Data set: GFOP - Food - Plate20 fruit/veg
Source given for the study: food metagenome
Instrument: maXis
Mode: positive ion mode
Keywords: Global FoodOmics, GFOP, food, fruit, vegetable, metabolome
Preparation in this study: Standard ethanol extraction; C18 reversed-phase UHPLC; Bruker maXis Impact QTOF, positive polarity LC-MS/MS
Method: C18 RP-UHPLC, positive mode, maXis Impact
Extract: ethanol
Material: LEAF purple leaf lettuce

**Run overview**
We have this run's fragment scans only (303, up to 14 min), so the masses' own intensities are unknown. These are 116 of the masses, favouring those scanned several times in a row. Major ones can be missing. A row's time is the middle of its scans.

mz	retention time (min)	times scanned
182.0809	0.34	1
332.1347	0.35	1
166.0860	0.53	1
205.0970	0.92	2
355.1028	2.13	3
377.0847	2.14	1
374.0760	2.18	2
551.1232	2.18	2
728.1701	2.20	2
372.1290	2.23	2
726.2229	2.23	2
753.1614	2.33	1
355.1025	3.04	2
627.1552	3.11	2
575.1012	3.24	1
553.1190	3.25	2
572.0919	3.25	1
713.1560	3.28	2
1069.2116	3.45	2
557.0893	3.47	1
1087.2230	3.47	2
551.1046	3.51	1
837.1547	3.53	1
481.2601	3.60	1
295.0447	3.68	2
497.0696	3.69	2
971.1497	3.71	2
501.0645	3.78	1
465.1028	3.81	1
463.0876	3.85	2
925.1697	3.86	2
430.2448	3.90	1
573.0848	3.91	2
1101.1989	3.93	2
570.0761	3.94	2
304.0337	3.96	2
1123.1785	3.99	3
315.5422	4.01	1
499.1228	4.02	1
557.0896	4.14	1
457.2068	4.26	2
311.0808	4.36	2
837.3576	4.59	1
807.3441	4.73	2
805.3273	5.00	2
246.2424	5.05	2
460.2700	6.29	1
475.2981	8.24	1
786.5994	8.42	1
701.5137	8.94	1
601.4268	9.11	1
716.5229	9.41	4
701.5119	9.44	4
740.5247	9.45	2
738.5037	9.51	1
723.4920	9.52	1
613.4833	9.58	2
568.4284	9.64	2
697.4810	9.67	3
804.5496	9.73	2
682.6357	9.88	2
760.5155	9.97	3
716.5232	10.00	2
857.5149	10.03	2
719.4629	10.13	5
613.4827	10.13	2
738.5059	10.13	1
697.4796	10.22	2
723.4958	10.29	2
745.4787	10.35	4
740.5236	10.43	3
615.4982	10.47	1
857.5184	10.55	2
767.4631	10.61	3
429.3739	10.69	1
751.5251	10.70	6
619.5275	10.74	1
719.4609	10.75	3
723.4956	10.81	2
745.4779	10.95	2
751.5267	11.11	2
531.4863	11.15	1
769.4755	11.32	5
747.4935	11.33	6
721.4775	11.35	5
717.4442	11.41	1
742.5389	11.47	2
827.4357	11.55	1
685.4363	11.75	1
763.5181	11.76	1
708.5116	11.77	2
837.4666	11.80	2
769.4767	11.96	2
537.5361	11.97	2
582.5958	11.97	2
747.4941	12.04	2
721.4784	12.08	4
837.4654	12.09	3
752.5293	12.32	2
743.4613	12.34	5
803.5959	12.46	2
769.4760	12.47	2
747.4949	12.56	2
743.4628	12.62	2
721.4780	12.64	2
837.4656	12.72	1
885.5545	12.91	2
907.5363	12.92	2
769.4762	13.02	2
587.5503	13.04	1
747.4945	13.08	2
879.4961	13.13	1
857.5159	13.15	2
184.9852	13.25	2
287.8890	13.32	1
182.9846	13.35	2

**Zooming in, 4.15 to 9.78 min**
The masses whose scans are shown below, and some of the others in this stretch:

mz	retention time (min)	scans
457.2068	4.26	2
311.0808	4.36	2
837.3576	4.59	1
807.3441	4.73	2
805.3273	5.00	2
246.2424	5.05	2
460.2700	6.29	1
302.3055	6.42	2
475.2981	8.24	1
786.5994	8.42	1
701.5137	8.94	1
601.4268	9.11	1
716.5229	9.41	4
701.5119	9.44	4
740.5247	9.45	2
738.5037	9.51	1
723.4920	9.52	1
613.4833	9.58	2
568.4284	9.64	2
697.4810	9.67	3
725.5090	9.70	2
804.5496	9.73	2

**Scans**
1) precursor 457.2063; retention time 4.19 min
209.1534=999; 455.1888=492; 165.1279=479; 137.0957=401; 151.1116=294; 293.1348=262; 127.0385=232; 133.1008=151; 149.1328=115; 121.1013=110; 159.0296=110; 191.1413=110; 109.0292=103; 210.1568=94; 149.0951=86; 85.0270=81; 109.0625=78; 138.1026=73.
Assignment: C22H33O10+; most likely C22H32O10 as [M+H]+. No structure assigned.
Assigned peaks: 109.0292: C6H5O2+ | 121.1013: C9H13+ | 127.0385: C6H7O3+ | 133.1008: C10H13+ | 137.0957: C9H13O+ | 149.0951: C10H13O+ | 149.1328: C11H17+ | 151.1116: C10H15O+ | 165.1279: C11H17O+ | 209.1534: C13H21O2+
Chance of each structure for C22H32O10 [M+H]+: CC1=CC(=O)CC(C)(C)C1C=CC(C)OC1OC(COC(=O)CC(=O)O)C(O)C(O)C1O (in silico) 15% | something else 85%

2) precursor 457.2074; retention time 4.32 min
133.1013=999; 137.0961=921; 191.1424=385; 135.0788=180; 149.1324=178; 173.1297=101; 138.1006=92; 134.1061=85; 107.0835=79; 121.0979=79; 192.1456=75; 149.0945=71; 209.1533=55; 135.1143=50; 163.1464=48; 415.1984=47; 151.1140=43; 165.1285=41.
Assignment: C22H33O10+; most likely C22H32O10 as [M+H]+. No structure assigned. This scan alone may not settle the call.
Assigned peaks: 133.1013: C10H13+ | 137.0961: C9H13O+ | 149.1324: C11H17+ | 191.1424: C13H19O+ | 209.1533: C13H21O2+
Chance of each structure for C22H32O10 [M+H]+: CC1=CC(=O)CC(C)(C)C1C=CC(C)OC1OC(COC(=O)CC(=O)O)C(O)C(O)C1O (in silico) 12% | something else 88%

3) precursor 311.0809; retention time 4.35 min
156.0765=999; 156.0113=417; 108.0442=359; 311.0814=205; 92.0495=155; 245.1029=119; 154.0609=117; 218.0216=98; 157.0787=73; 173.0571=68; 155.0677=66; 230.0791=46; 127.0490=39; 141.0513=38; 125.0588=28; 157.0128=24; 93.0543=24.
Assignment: Likely Sulfadimethoxine, COc1cc(NS(=O)(=O)c2ccc(N)cc2)nc(OC)n1 (C12H14N4O4S, [M+H]+). Likely class: Benzene and substituted derivatives.
Assigned peaks: 92.0495: C6H6N+ from *c1ccc(N)cc1 | 108.0442: C6H6NO+ | 154.0609: C6H8N3O2+ from *Nc1cc(OC)nc(OC)n1 | 156.0113: C6H6NO2S+ from *S(=O)(=O)c1ccc(N)cc1 | 156.0765: C6H10N3O2+ from *Nc1cc(OC)nc(OC)n1 | 245.1029: C12H13N4O2+ | 311.0814: precursor
Chance of each structure for C12H14N4O4S [M+H]+: Sulfadimethoxine, COc1cc(NS(=O)(=O)c2ccc(N)cc2)nc(OC)n1 79% | sulphamoprine, COc1cc(OC)nc(NS(=O)(=O)c2ccc(N)cc2)n1 9% | Sulfadoxine, COc1ncnc(NS(=O)(=O)c2ccc(N)cc2)c1OC 5% | something else 7%

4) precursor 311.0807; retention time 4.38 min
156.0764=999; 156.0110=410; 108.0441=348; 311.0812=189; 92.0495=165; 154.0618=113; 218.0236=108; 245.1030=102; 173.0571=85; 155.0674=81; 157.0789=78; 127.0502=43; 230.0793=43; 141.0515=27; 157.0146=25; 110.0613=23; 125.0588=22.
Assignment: Likely Sulfadimethoxine, COc1cc(NS(=O)(=O)c2ccc(N)cc2)nc(OC)n1 (C12H14N4O4S, [M+H]+). Likely class: Benzene and substituted derivatives.
Assigned peaks: 92.0495: C6H6N+ from *c1ccc(N)cc1 | 108.0441: C6H6NO+ | 127.0502: C5H7N2O2+ | 156.0110: C6H6NO2S+ from *S(=O)(=O)c1ccc(N)cc1 | 156.0764: C6H10N3O2+ from *Nc1cc(OC)nc(OC)n1 | 218.0236: C6H8N3O4S+ from *S(=O)(=O)Nc1cc(OC)nc(OC)n1 | 245.1030: C12H13N4O2+ | 311.0812: precursor
Chance of each structure for C12H14N4O4S [M+H]+: Sulfadimethoxine, COc1cc(NS(=O)(=O)c2ccc(N)cc2)nc(OC)n1 79% | sulphamoprine, COc1cc(OC)nc(NS(=O)(=O)c2ccc(N)cc2)n1 9% | Sulfadoxine, COc1ncnc(NS(=O)(=O)c2ccc(N)cc2)c1OC 5% | something else 7%

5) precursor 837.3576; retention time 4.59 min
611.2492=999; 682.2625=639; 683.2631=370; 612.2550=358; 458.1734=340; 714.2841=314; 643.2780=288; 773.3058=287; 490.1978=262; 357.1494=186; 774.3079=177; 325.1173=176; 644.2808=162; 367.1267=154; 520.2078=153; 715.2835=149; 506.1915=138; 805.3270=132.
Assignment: Best ion formula, uncertain: C42H53N4O14+.
Assigned peaks: 325.1173: C18H17N2O4+ | 367.1267: C17H21NO8+• | 458.1734: C31H24NO3+ | 506.1915: C27H28N3O7+ | 520.2078: C28H30N3O7+ | 643.2780: C40H39N2O6+ | 644.2808: C32H42N3O11+ | 682.2625: C39H40NO10+ | 714.2841: C35H44N3O13+ | 805.3270: C41H49N4O13+

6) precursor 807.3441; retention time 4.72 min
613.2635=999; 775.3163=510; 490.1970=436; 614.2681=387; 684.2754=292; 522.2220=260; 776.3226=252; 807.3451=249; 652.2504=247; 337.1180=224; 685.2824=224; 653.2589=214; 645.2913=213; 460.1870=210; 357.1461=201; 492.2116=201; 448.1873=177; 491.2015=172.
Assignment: C41H51N4O13+; most likely C41H50N4O13 as [M+H]+. No structure assigned. Likely class: Tetrapyrroles and derivatives.
Assigned peaks: 337.1180: C19H17N2O4+ | 357.1461: C22H19N3O2+• | 460.1870: C26H26N3O5+ | 490.1970: C27H28N3O6+ | 492.2116: C27H30N3O6+ | 522.2220: C28H32N3O7+ | 645.2913: C35H41N4O8+ | 652.2504: C33H38N3O11+ | 653.2589: C35H41O12+ | 684.2754: C34H42N3O12+ | 685.2824: C36H45O13+ | 775.3163: C40H47N4O12+ | 807.3451: precursor
Chance of each structure for C41H50N4O13 [M+H]+: C=CC1=C(C)C(Cc2[nH]c(C3c4[nH]c(Cc5[nH]c(C=O)c(C)c5CCOC5OC(CO)C(O)C(O)C5O)c(C)c4C(=O)C3C(=O)OC)c(CCC(=O)O)c2C)NC1=O 50% | something else 50%

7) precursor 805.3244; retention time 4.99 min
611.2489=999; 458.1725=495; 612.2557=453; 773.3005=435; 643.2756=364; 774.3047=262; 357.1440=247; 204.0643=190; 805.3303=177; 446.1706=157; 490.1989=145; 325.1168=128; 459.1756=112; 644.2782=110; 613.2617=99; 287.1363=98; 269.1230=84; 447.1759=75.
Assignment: [M+H]+ of C41H48N4O13; a weak lead is Ep-PxB-5, C=CC1=C(C)C(=Cc2[nH]c(C3c4[nH]c(Cc5[nH]c(C=O)c(C)c5CCOC5OC(CO)C(O)C(O)C5O)c(C)c4C(=O)C3C(=O)OC)c(CCC(=O)O)c2C)NC1=O or something close to it. Likely class: Tetrapyrroles and derivatives.
Assigned peaks: 204.0643: C11H10NO3+ | 325.1168: C18H17N2O4+ | 357.1440: C19H21N2O5+ | 446.1706: C25H24N3O5+ | 643.2756: C35H39N4O8+ | 773.3005: C40H45N4O12+ | 805.3303: precursor

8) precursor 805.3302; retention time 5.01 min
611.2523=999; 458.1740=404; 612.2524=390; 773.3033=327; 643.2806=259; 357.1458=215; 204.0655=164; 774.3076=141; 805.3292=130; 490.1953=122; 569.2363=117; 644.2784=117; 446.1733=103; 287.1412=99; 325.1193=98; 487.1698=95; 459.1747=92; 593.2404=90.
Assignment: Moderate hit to Ep-PxB-5, C=CC1=C(C)C(=Cc2[nH]c(C3c4[nH]c(Cc5[nH]c(C=O)c(C)c5CCOC5OC(CO)C(O)C(O)C5O)c(C)c4C(=O)C3C(=O)OC)c(CCC(=O)O)c2C)NC1=O; C41H48N4O13 as [M+H]+. The formula is firmer than the structure.
Assigned peaks: 204.0655: C11H10NO3+ | 357.1458: C22H19N3O2+• | 446.1733: C30H24NO3+ | 458.1740: C31H24NO3+ | 487.1698: C24H27N2O9+ | 490.1953: C27H28N3O6+ | 611.2523: C39H35N2O5+ | 773.3033: C40H45N4O12+ | 805.3292: precursor

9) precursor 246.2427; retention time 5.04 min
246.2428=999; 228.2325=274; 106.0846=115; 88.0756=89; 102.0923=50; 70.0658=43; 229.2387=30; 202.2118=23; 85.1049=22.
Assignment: Ion formula C14H32NO2+; adduct and structure open.
Assigned peaks: 228.2325: C14H30NO+ | 246.2428: precursor

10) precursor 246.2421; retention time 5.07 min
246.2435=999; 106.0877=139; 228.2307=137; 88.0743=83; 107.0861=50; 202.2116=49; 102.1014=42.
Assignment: Ion formula C14H32NO2+; adduct and structure open. This scan alone may not settle the call.

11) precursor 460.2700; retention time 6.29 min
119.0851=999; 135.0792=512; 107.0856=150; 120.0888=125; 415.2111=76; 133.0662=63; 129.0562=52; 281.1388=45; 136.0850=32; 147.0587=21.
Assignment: Best ion formula, uncertain: C26H38NO6+. This scan alone may not settle the call.
Assigned peaks: 107.0856: C8H11+ | 119.0851: C9H11+ | 135.0792: C9H11O+ | 281.1388: C15H21O5+ | 415.2111: C24H31O6+

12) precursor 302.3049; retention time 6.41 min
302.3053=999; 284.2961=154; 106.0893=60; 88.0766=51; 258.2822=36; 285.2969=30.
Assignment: Ion formula C18H40NO2+; adduct and structure open.

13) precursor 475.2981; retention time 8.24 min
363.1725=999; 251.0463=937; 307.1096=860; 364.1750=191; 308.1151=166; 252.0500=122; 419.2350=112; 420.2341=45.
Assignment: C28H44O4P+; most likely C28H43O4P as [M+H]+. No structure assigned. Likely class: Organic phosphoric acids and derivatives.
Assigned peaks: 251.0463: C12H12O4P+ | 307.1096: C16H20O4P+ | 363.1725: C20H28O4P+ | 419.2350: C24H36O4P+

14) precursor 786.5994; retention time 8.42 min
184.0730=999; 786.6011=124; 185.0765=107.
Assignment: Best ion formula, uncertain: C44H85NO8P+. Likely class: Glycerophospholipids. Another ion of the same compound would help confirm this.
Assigned peaks: 184.0730: C5H15NO4P+ | 786.6011: precursor

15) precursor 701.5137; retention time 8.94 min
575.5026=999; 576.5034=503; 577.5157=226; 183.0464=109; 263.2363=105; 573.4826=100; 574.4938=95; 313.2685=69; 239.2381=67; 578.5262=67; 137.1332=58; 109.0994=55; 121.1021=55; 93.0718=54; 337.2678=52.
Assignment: [M+H]+ of C39H73O8P; a weak lead is 1-palmitoyl-2-linoleoyl-glycero-3-phosphoethanol, CCCCCC=CCC=CCCCCCCCC(=O)OC(COC(=O)CCCCCCCCCCCCCCC)COP(=O)(O)OCC or something close to it. Likely class: Glycerophospholipids.
Assigned peaks: 137.1332: C10H17+ | 263.2363: C18H31O+ | 575.5026: C37H67O4+

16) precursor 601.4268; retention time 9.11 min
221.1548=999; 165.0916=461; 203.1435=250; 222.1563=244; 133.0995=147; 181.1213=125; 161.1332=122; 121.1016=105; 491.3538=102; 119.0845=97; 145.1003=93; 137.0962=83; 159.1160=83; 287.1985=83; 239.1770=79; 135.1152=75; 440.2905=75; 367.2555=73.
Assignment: Best ion formula, uncertain: C40H57O4+. This scan alone may not settle the call.

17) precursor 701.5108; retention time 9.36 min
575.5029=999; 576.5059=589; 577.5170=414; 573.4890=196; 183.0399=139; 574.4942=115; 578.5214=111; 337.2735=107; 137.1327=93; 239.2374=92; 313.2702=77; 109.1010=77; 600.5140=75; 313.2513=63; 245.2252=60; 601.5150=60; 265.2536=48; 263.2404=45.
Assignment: [M+H]+ of C39H73O8P; a weak lead is 1-palmitoyl-2-linoleoyl-glycero-3-phosphoethanol, CCCCCC=CCC=CCCCCCCCC(=O)OC(COC(=O)CCCCCCCCCCCCCCC)COP(=O)(O)OCC or something close to it. Likely class: Glycerophospholipids.
Assigned peaks: 109.1010: C8H13+ | 137.1327: C10H17+ | 239.2374: C16H31O+ | 245.2252: C18H29+ | 313.2513: C22H33O+ | 337.2735: C21H37O3+ | 573.4890: C37H65O4+ | 574.4942: C37H66O4+• | 575.5029: C37H67O4+ | 577.5170: C37H69O4+

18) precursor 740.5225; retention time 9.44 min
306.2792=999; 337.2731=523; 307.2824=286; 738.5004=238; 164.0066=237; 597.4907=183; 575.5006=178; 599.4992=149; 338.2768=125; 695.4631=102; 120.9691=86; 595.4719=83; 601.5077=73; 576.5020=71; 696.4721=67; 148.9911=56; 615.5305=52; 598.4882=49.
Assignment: [M+H]+ of C41H74NO8P; a weak lead is LNAPE 18:2/N-18:2, CCCCCC=CCC=CCCCCCCCC(=O)NCCOP(=O)(O)OCC(O)COC(=O)CCCCCCCC=CCC=CCCCCC or something close to it. Likely class: Glycerophospholipids.
Assigned peaks: 120.9691: C2H2O4P+ | 306.2792: C20H36NO+ | 337.2731: C21H37O3+ | 575.5006: C37H67O4+ | 595.4719: C39H63O4+ | 695.4631: C39H68O8P+

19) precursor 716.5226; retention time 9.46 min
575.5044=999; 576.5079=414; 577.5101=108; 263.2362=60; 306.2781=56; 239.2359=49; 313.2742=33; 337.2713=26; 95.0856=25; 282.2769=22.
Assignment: Lipid: PE 34:2 (C39H74NO8P, [M+H]+). Only the total of carbons and double bonds is known.
Assigned peaks: 239.2359: C16H31O+ | 263.2362: C18H31O+ | 306.2781: C20H36NO+ | 575.5044: C37H67O4+

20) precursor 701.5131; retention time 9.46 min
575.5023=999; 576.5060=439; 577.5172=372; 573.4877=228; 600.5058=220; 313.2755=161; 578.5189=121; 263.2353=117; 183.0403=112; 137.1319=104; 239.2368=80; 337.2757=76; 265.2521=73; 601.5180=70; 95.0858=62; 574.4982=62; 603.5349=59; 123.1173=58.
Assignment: [M+H]+ of C39H73O8P; a weak lead is CCCCCC=CCC=CCCCCCCCC(=O)OCC(COP(=O)(O)OCC)OC(=O)CCCCCCCCCCCCCCC or something close to it. Likely class: Glycerophospholipids.
Assigned peaks: 95.0858: C7H11+ | 123.1173: C9H15+ | 137.1319: C10H17+ | 239.2368: C16H31O+ | 265.2521: C18H33O+ | 573.4877: C37H65O4+ | 575.5023: C37H67O4+ | 577.5172: C37H69O4+ | 601.5180: C39H69O4+ | 603.5349: C39H71O4+

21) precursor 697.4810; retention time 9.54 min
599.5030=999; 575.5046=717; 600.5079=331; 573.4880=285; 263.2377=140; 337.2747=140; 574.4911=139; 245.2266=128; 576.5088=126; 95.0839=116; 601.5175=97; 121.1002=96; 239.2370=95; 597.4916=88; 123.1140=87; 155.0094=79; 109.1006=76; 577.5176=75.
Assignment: Tentatively the lipid PA 36:4 (C39H69O8P, [M+H]+).
Assigned peaks: 109.1006: C8H13+ | 121.1002: C9H13+ | 155.0094: C3H8O5P+ | 239.2370: C16H31O+ | 245.2266: C18H29+ | 573.4880: C37H65O4+ | 575.5046: C37H67O4+ | 577.5176: C37H69O4+ | 599.5030: C39H67O4+ | 601.5175: C39H69O4+

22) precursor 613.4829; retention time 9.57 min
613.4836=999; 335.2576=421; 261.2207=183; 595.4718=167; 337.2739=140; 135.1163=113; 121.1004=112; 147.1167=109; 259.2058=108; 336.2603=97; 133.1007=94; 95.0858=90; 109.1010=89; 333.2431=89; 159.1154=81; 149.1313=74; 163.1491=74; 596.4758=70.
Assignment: Ion formula C39H65O5+; adduct and structure open. Likely class: Glycerolipids.
Assigned peaks: 95.0858: C7H11+ | 109.1010: C8H13+ | 121.1004: C9H13+ | 133.1007: C10H13+ | 135.1163: C10H15+ | 147.1167: C11H15+ | 149.1313: C11H17+ | 259.2058: C18H27O+ | 261.2207: C18H29O+ | 333.2431: C21H33O3+ | 335.2576: C21H35O3+ | 337.2739: C21H37O3+ | 595.4718: C39H63O4+ | 613.4836: precursor

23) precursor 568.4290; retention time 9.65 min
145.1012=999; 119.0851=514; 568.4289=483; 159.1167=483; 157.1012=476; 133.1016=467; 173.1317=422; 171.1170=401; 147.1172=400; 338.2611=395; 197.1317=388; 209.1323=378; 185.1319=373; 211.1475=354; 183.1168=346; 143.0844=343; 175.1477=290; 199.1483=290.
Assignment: Fragments with one fitting formula: 173.1317 C13H17+, 171.1170 C13H15+, 159.1167 C12H15+, 157.1012 C12H13+, 147.1172 C11H15+, 145.1012 C11H13+, 133.1016 C10H13+, 119.0851 C9H11+. No formula scored well. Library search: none.

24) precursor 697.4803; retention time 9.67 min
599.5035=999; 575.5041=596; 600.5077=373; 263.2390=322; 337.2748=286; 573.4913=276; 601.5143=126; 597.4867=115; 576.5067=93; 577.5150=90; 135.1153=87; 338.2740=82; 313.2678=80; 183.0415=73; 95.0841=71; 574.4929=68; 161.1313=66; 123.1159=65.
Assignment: C39H70O8P+; most likely C39H69O8P as [M+H]+. No structure assigned. Likely class: Glycerophospholipids.
Assigned peaks: 123.1159: C9H15+ | 161.1313: C12H17+ | 183.0415: C5H12O5P+ | 575.5041: C37H67O4+ | 597.4867: C39H65O4+ | 599.5035: C39H67O4+

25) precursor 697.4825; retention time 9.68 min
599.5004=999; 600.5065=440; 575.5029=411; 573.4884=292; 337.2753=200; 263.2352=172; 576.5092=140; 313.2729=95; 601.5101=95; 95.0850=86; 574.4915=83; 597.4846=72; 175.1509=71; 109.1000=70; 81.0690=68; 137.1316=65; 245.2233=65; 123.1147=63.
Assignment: Tentatively the lipid PA 36:4 (C39H69O8P, [M+H]+).
Assigned peaks: 81.0690: C6H9+ | 95.0850: C7H11+ | 137.1316: C10H17+ | 313.2729: C19H37O3+ | 573.4884: C37H65O4+ | 575.5029: C37H67O4+ | 597.4846: C39H65O4+ | 599.5004: C39H67O4+

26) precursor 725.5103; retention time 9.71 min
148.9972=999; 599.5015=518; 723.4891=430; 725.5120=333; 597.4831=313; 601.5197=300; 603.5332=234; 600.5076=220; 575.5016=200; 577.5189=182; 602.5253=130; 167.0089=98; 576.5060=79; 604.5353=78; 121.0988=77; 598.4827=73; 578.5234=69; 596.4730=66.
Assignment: C39H75NaO8P+; most likely C39H75O8P as [M+Na]+. No structure assigned. Likely class: Glycerophospholipids.
Assigned peaks: 148.9972: C2H7NaO4P+ | 577.5189: C37H69O4+ | 599.5015: C37H68NaO4+ | 603.5332: C37H72NaO4+ | 725.5120: precursor

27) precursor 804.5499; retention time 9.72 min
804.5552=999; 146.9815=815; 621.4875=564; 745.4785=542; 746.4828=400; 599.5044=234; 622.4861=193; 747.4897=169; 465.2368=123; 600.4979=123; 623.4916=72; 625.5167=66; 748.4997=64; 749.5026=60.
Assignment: Level 3: C44H80NO8P | [M+Na]+ | PC 36:4 or isomer. Sum composition; the individual chains are not resolved. Compound class: phosphatidylcholine.
Assigned peaks: 146.9815: C2H5NaO4P+ | 599.5044: C39H67O4+ | 621.4875: C41H65O4+ | 745.4785: C41H71NaO8P+ | 746.4828: C41H72NaO8P+• | 804.5552: precursor

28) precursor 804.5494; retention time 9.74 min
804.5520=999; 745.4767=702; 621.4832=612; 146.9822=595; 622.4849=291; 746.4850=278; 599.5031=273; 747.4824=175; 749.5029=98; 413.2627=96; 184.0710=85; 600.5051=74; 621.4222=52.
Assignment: Tentatively the lipid PC 36:4 (C44H80NO8P, [M+Na]+).
Assigned peaks: 146.9822: C2H5NaO4P+ | 599.5031: C39H67O4+ | 745.4767: C41H71NaO8P+ | 746.4850: C41H72NaO8P+• | 804.5520: precursor

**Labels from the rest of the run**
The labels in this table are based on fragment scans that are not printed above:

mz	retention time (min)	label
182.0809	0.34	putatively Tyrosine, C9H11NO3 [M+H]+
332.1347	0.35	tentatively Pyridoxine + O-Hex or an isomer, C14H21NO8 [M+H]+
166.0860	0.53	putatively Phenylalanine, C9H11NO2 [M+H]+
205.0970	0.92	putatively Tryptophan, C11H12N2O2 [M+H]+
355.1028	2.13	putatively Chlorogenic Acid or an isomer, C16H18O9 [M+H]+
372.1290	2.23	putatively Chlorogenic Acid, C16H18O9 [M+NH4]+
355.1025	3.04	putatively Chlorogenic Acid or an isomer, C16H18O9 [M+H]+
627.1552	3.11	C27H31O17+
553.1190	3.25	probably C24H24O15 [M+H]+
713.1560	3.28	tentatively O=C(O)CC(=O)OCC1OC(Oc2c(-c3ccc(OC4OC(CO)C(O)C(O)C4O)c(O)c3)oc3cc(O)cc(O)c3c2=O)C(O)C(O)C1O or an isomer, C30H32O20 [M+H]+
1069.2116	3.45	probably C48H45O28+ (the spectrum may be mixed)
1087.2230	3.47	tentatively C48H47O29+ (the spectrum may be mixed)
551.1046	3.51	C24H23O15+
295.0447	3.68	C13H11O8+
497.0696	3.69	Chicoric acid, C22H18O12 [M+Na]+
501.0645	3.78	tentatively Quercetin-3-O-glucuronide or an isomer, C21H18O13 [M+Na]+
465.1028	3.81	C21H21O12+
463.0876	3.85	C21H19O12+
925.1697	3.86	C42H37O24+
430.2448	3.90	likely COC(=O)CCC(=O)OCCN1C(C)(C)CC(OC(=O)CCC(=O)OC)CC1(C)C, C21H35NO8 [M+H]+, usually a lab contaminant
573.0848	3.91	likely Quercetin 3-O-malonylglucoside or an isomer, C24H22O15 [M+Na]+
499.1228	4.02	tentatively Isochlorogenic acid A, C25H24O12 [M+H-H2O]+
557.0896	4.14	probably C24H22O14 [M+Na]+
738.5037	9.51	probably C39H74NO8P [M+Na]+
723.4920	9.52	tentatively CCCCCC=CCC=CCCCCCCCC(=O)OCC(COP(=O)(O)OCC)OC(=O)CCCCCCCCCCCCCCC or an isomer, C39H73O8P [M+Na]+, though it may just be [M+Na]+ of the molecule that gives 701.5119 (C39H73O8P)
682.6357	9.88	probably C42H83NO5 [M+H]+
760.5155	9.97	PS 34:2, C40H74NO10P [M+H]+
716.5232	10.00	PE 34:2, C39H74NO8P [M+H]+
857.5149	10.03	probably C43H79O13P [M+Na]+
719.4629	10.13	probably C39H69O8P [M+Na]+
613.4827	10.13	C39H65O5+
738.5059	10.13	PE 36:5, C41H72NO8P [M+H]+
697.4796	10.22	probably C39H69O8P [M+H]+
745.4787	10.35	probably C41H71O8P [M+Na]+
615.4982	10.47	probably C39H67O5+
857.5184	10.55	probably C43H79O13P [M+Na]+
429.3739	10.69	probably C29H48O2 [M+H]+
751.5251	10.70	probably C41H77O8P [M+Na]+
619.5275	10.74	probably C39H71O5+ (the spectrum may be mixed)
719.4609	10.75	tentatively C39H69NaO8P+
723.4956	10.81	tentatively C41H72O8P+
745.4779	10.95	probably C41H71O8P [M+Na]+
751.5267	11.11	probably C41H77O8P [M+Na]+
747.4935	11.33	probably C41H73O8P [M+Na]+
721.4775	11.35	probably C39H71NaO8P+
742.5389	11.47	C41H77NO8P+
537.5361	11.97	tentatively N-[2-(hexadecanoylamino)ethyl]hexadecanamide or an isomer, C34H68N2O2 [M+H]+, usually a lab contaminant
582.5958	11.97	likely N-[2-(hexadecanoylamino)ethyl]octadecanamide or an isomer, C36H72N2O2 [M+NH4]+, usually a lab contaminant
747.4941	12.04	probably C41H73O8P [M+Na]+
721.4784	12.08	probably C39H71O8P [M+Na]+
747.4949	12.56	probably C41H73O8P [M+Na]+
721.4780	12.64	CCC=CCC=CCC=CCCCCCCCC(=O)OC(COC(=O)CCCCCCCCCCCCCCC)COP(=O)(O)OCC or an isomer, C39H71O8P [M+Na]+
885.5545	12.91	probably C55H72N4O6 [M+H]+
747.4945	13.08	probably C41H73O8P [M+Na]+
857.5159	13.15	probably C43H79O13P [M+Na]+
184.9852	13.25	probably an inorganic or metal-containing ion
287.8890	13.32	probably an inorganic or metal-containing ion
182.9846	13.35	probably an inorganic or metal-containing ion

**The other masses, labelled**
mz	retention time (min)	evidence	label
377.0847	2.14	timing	probably [M+Na]+ of the molecule that gives 355.1028 (putatively Chlorogenic Acid or an isomer)
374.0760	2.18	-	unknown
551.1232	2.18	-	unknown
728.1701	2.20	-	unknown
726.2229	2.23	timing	probably [2M+NH4]+ of the molecule that gives 372.1290 (putatively Chlorogenic Acid)
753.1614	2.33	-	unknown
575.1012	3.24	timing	probably [M+Na]+ of the molecule that gives 553.1190 (C24H24O15)
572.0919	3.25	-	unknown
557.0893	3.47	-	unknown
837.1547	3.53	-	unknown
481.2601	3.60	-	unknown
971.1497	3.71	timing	probably [2M+Na]+ of the molecule that gives 497.0696 (Chicoric acid)
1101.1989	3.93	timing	probably [2M+H]+ of the molecule that gives 573.0848 (likely Quercetin 3-O-malonylglucoside or an isomer)
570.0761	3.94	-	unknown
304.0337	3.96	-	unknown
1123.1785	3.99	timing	probably [2M+Na]+ of the molecule that gives 573.0848 (likely Quercetin 3-O-malonylglucoside or an isomer)
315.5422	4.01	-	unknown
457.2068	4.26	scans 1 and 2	probably C22H32O10 [M+H]+
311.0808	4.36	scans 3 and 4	likely Sulfadimethoxine, C12H14N4O4S [M+H]+, often an added standard
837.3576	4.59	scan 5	tentatively C42H53N4O14+
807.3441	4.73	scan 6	probably C41H50N4O13 [M+H]+
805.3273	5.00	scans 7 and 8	tentatively Ep-PxB-5 or an isomer, C41H48N4O13 [M+H]+
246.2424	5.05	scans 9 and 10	C14H32NO2+
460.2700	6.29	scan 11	tentatively C26H38NO6+
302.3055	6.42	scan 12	probably C18H40NO2+
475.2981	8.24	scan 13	probably C28H43O4P [M+H]+
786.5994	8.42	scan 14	tentatively C44H85NO8P+
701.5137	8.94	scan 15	tentatively 1-palmitoyl-2-linoleoyl-glycero-3-phosphoethanol or an isomer, C39H73O8P [M+H]+
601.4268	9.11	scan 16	tentatively C40H57O4+
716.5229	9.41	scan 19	PE 34:2, C39H74NO8P [M+H]+
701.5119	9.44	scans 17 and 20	tentatively 1-palmitoyl-2-linoleoyl-glycero-3-phosphoethanol or an isomer, C39H73O8P [M+H]+
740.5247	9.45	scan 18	tentatively LNAPE 18:2/N-18:2 or an isomer, C41H74NO8P [M+H]+
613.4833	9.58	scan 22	C39H65O5+
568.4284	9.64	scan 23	unknown
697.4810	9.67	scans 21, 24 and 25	tentatively PA 36:4, C39H69O8P [M+H]+
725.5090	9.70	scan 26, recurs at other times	probably C39H75O8P [M+Na]+ (perhaps background, or a peak's tail)
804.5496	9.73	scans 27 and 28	tentatively PC 36:4 or an isomer, C44H80NO8P [M+Na]+
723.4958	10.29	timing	probably [M+H]+ of the molecule that gives 745.4787 (C41H71O8P)
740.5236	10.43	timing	probably [M+NH4]+ of the molecule that gives 745.4787 (C41H71O8P)
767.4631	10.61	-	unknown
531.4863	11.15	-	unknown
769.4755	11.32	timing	probably [M+2Na-H]+ of the molecule that gives 747.4935 (C41H73O8P)
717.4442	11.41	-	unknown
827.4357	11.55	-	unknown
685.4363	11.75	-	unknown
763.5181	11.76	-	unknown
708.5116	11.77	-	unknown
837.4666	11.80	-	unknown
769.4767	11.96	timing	probably [M+2Na-H]+ of the molecule that gives 747.4941 (C41H73O8P)
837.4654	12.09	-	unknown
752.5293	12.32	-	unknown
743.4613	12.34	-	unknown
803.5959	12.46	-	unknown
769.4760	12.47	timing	probably [M+2Na-H]+ of the molecule that gives 747.4949 (C41H73O8P)
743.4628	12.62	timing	probably [M+2Na-H]+ of the molecule that gives 721.4780 (C39H71O8P)
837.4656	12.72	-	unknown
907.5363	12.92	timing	probably [M+Na]+ of the molecule that gives 885.5545 (C55H72N4O6)
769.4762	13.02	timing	probably [M+2Na-H]+ of the molecule that gives 747.4945 (C41H73O8P)
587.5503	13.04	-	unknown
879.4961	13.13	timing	probably [M+2Na-H]+ of the molecule that gives 857.5159 (C43H79O13P)

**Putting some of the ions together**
- At 2.13 min, 2 masses probably come from one molecule, putatively Chlorogenic Acid or an isomer (C16H18O9): 355.1028 [M+H]+ and 377.0847 [M+Na]+.
- At 2.23 min, 2 masses probably come from one molecule, putatively Chlorogenic Acid (C16H18O9): 372.1290 [M+NH4]+ and 726.2229 [2M+NH4]+.
- At 3.25 min, 2 masses probably come from one molecule, C24H24O15: 553.1190 [M+H]+ and 575.1012 [M+Na]+.
- At 3.69 min, 2 masses probably come from one molecule, Chicoric acid (C22H18O12): 497.0696 [M+Na]+ and 971.1497 [2M+Na]+.
- At 3.91 min, 3 masses probably come from one molecule, likely Quercetin 3-O-malonylglucoside or an isomer (C24H22O15): 573.0848 [M+Na]+, 1101.1989 [2M+H]+ and 1123.1785 [2M+Na]+.
- At 10.35 min, 3 masses probably come from one molecule, C41H71O8P: 745.4787 [M+Na]+, 723.4958 [M+H]+ and 740.5236 [M+NH4]+.
- At 11.33 min, 2 masses probably come from one molecule, C41H73O8P: 747.4935 [M+Na]+ and 769.4755 [M+2Na-H]+.
- At 12.04 min, 2 masses probably come from one molecule, C41H73O8P: 747.4941 [M+Na]+ and 769.4767 [M+2Na-H]+.
- At 12.56 min, 2 masses probably come from one molecule, C41H73O8P: 747.4949 [M+Na]+ and 769.4760 [M+2Na-H]+.
- At 12.64 min, 2 masses probably come from one molecule, CCC=CCC=CCC=CCCCCCCCC(=O)OC(COC(=O)CCCCCCCCCCCCCCC)COP(=O)(O)OCC or an isomer (C39H71O8P): 721.4780 [M+Na]+ and 743.4628 [M+2Na-H]+.
- At 12.91 min, 2 masses probably come from one molecule, C55H72N4O6: 885.5545 [M+H]+ and 907.5363 [M+Na]+.
- At 13.08 min, 2 masses probably come from one molecule, C41H73O8P: 747.4945 [M+Na]+ and 769.4762 [M+2Na-H]+.
- At 13.15 min, 2 masses probably come from one molecule, C43H79O13P: 857.5159 [M+Na]+ and 879.4961 [M+2Na-H]+.